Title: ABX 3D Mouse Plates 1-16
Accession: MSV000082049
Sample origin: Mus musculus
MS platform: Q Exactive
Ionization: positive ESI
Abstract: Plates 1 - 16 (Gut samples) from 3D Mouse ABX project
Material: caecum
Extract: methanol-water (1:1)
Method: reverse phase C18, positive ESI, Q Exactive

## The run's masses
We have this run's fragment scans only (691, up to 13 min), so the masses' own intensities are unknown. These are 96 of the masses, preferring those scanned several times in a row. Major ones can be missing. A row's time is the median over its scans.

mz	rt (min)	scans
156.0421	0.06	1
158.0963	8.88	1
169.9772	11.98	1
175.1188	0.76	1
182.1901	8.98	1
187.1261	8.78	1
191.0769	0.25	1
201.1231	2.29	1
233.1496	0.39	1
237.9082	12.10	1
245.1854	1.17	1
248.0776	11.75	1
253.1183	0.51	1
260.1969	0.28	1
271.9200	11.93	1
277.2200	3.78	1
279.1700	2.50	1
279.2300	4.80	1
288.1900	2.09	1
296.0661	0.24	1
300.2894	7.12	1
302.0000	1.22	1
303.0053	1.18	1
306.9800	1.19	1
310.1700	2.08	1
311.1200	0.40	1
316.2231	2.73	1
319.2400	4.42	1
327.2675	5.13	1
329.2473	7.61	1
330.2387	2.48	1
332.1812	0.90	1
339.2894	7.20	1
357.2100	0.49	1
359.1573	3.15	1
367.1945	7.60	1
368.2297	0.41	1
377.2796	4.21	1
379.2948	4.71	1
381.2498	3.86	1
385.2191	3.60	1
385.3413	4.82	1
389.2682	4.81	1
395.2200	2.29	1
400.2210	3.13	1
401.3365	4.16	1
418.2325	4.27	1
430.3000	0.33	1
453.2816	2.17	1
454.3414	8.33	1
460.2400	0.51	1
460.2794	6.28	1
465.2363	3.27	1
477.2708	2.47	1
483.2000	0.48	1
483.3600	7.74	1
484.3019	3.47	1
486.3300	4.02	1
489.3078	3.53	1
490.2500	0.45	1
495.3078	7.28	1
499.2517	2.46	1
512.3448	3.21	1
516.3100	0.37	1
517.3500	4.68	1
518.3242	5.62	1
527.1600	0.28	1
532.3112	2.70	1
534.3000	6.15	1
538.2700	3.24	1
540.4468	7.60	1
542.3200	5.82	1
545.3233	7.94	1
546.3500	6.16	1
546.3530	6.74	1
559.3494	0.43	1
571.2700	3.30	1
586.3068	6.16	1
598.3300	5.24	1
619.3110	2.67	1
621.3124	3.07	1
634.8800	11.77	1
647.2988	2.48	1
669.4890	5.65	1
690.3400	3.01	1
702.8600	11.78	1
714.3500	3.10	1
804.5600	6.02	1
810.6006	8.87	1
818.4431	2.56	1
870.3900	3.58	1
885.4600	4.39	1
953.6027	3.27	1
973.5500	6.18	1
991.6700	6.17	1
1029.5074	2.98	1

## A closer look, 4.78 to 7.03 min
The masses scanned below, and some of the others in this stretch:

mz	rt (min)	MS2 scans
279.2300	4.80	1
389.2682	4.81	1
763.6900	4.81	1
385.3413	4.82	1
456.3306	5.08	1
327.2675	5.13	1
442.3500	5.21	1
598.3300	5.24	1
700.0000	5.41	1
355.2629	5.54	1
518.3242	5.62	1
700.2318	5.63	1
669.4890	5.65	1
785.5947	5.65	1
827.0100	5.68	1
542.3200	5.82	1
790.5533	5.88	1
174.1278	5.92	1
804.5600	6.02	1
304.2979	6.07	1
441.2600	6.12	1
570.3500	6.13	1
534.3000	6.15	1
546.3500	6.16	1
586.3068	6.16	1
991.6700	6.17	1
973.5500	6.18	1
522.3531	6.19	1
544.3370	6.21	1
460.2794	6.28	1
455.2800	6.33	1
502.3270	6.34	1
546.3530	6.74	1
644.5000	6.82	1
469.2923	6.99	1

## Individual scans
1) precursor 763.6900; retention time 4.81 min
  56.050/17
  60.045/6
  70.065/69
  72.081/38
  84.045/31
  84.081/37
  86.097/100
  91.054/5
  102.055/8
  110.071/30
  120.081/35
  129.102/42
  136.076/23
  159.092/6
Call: Low-mass fragments fit 159.092 C10H11N2+, 136.076 C8H10NO+, 129.102 C6H13N2O+, 120.081 C8H10N+, 110.071 C5H8N3+, 102.055 C4H8NO2+, 91.054 C7H7+, 86.097 C5H12N+, 84.081 C5H10N+, 84.045 C4H6NO+, 72.081 C4H10N+, 70.065 C4H8N+, 60.045 C2H6NO+, 56.050 C3H6N+. Formula: undetermined. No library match.

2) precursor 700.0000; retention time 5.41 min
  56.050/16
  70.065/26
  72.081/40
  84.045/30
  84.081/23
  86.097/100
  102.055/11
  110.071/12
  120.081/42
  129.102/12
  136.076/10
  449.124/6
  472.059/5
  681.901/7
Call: Low-mass fragments fit 136.076 C8H10NO+, 129.102 C6H13N2O+, 120.081 C8H10N+, 110.071 C5H8N3+, 102.055 C4H8NO2+, 86.097 C5H12N+, 84.081 C5H10N+, 84.045 C4H6NO+, 72.081 C4H10N+, 70.065 C4H8N+, 56.050 C3H6N+. Formula: undetermined. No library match.

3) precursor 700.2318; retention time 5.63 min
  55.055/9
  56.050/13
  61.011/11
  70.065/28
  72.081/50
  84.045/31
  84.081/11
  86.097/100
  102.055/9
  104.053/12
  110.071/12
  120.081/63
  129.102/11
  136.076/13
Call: Low-mass fragments fit 136.076 C8H10NO+, 129.102 C6H13N2O+, 120.081 C8H10N+, 110.071 C5H8N3+, 102.055 C4H8NO2+, 86.097 C5H12N+, 84.081 C5H10N+, 84.045 C4H6NO+, 72.081 C4H10N+, 70.065 C4H8N+, 56.050 C3H6N+, 55.055 C4H7+. Formula: undetermined. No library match.

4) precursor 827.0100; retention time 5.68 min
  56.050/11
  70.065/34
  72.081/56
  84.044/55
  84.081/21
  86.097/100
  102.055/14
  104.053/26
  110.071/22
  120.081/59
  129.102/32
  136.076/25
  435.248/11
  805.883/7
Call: Low-mass fragments fit 136.076 C8H10NO+, 120.081 C8H10N+, 110.071 C5H8N3+, 102.055 C4H8NO2+, 86.097 C5H12N+, 84.081 C5H10N+, 84.044 C4H6NO+, 72.081 C4H10N+, 70.065 C4H8N+, 56.050 C3H6N+. Formula: undetermined. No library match.

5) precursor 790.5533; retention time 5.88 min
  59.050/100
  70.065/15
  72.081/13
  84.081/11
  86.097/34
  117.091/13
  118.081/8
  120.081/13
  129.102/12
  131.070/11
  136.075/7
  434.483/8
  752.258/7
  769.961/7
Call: Low-mass fragments fit 131.070 C6H11O3+, 129.102 C6H13N2O+, 120.081 C8H10N+, 86.097 C5H12N+, 84.081 C5H10N+, 72.081 C4H10N+, 70.065 C4H8N+, 59.050 C3H7O+. Formula: undetermined. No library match.

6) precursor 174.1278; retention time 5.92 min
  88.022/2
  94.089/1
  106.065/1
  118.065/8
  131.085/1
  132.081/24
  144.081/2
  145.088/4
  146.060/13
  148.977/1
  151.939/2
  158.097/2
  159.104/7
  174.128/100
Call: [M+H]+ of C12H15N; best candidate, uncertain: 2,2,4-Trimethyl-1,2-dihydroquinoline, CC1=CC(C)(C)Nc2ccccc21. Estimated probability 0.59.
Peaks: 106.065 C7H8N+ (loss of C5H8) | 118.065 C8H8N+ (loss of C4H8) | 132.081 C9H10N+ (loss of C3H6) | 144.081 C10H10N+ (loss of C2H6) | 145.088 C10H11N+• | 158.097 C11H12N+ (loss of CH4) | 159.104 C11H13N+• | 174.128 C12H16N+ precursor
Structure candidates for C12H15N [M+H]+, most likely first: 2,2,4-Trimethyl-1,2-dihydroquinoline, CC1=CC(C)(C)Nc2ccccc21 (59%) | none of these (41%)

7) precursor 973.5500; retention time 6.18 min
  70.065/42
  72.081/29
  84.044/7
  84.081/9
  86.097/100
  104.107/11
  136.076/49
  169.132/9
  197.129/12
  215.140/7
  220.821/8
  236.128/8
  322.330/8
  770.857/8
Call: Low-mass fragments fit 136.076 C8H10NO+, 104.107 C5H14NO+, 86.097 C5H12N+, 84.081 C5H10N+, 84.044 C4H6NO+, 72.081 C4H10N+, 70.065 C4H8N+. Formula: undetermined. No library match.

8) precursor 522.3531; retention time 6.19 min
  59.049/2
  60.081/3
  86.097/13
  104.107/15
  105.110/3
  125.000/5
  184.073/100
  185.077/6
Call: Fragments are those of a lysophosphatidylcholine. Mass fits LPC 18:1, C26H52NO7P, as [M+H]+.
Peaks: 86.097 C5H12N+ | 104.107 C5H14NO+ | 125.000 C2H6O4P+ | 184.073 C5H15NO4P+

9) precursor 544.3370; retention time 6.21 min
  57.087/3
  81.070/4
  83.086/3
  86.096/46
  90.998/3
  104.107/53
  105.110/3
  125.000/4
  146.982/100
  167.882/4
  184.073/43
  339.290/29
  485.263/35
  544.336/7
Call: Comes out with scan 8, and the two masses fit one molecule, C26H52NO7P, as [M+H]+ there and [M+Na]+ here. Probably LPC 18:1, C26H52NO7P, as [M+Na]+. Estimated probability 0.81.
Peaks: 86.096 C5H12N+ | 104.107 C5H14NO+ | 146.982 C2H5NaO4P+ | 339.290 C21H39O3+ | 485.263 C23H43NaO7P+ (loss of C3H9N) | 544.336 C26H52NNaO7P+ precursor

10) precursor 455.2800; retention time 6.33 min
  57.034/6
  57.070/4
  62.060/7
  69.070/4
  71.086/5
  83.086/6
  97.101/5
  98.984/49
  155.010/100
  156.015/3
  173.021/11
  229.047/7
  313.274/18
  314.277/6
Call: Low-mass fragments fit 97.101 C7H13+, 83.086 C6H11+, 62.060 C2H8NO+, 57.034 C3H5O+. Formula: undetermined. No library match.

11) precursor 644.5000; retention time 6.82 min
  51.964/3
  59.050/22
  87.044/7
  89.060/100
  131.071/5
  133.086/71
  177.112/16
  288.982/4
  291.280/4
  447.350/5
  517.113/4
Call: Low-mass fragments fit 133.086 C6H13O3+, 89.060 C4H9O2+, 87.044 C4H7O2+, 59.050 C3H7O+. Formula: undetermined. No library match.

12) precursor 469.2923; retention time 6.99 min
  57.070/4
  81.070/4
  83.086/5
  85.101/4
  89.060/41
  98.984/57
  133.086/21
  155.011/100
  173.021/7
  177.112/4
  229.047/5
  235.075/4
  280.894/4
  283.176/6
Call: Probably LPG O-16:1, C22H45O8P, as [M+H]+. Estimated probability 0.88.
Peaks: 57.070 C4H9+ | 83.086 C6H11+ | 89.060 C4H9O2+ | 98.984 H4O4P+ | 133.086 C6H13O3+ | 155.011 C3H8O5P+ | 173.021 C3H10O6P+ | 177.112 C8H17O4+ | 229.047 C6H14O7P+

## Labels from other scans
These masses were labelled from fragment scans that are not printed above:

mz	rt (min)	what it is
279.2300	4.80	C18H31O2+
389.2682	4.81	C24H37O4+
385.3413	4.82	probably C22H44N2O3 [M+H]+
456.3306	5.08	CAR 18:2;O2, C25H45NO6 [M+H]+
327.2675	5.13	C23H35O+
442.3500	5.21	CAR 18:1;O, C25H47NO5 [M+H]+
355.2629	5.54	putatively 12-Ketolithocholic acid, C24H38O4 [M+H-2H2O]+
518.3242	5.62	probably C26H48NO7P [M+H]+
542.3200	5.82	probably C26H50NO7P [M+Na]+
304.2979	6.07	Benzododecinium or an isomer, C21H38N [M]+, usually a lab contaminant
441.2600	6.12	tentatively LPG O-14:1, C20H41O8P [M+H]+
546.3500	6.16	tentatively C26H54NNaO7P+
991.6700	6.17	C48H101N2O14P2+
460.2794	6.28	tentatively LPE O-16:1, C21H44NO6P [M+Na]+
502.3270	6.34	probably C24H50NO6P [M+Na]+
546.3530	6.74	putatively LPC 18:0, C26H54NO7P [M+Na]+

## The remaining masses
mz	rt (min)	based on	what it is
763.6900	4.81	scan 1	unassigned
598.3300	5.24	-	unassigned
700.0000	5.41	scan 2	unassigned
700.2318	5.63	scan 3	unassigned
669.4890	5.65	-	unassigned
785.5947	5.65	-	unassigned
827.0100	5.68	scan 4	unassigned
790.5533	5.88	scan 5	unassigned
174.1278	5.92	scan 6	tentatively 2,2,4-Trimethyl-1,2-dihydroquinoline, C12H15N [M+H]+, usually a lab contaminant
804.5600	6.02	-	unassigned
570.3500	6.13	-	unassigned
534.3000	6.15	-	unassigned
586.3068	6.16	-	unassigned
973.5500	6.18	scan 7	unassigned
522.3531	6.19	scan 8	LPC 18:1, C26H52NO7P [M+H]+
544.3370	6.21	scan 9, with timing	probably [M+Na]+ of the molecule that gives 522.3531 (LPC 18:1)
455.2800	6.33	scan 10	unassigned
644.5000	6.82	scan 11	unassigned
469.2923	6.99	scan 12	likely LPG O-16:1, C22H45O8P [M+H]+

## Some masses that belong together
- At 6.19 min, 2 masses probably come from one molecule, LPC 18:1 (C26H52NO7P): 522.3531 [M+H]+ and 544.3370 [M+Na]+.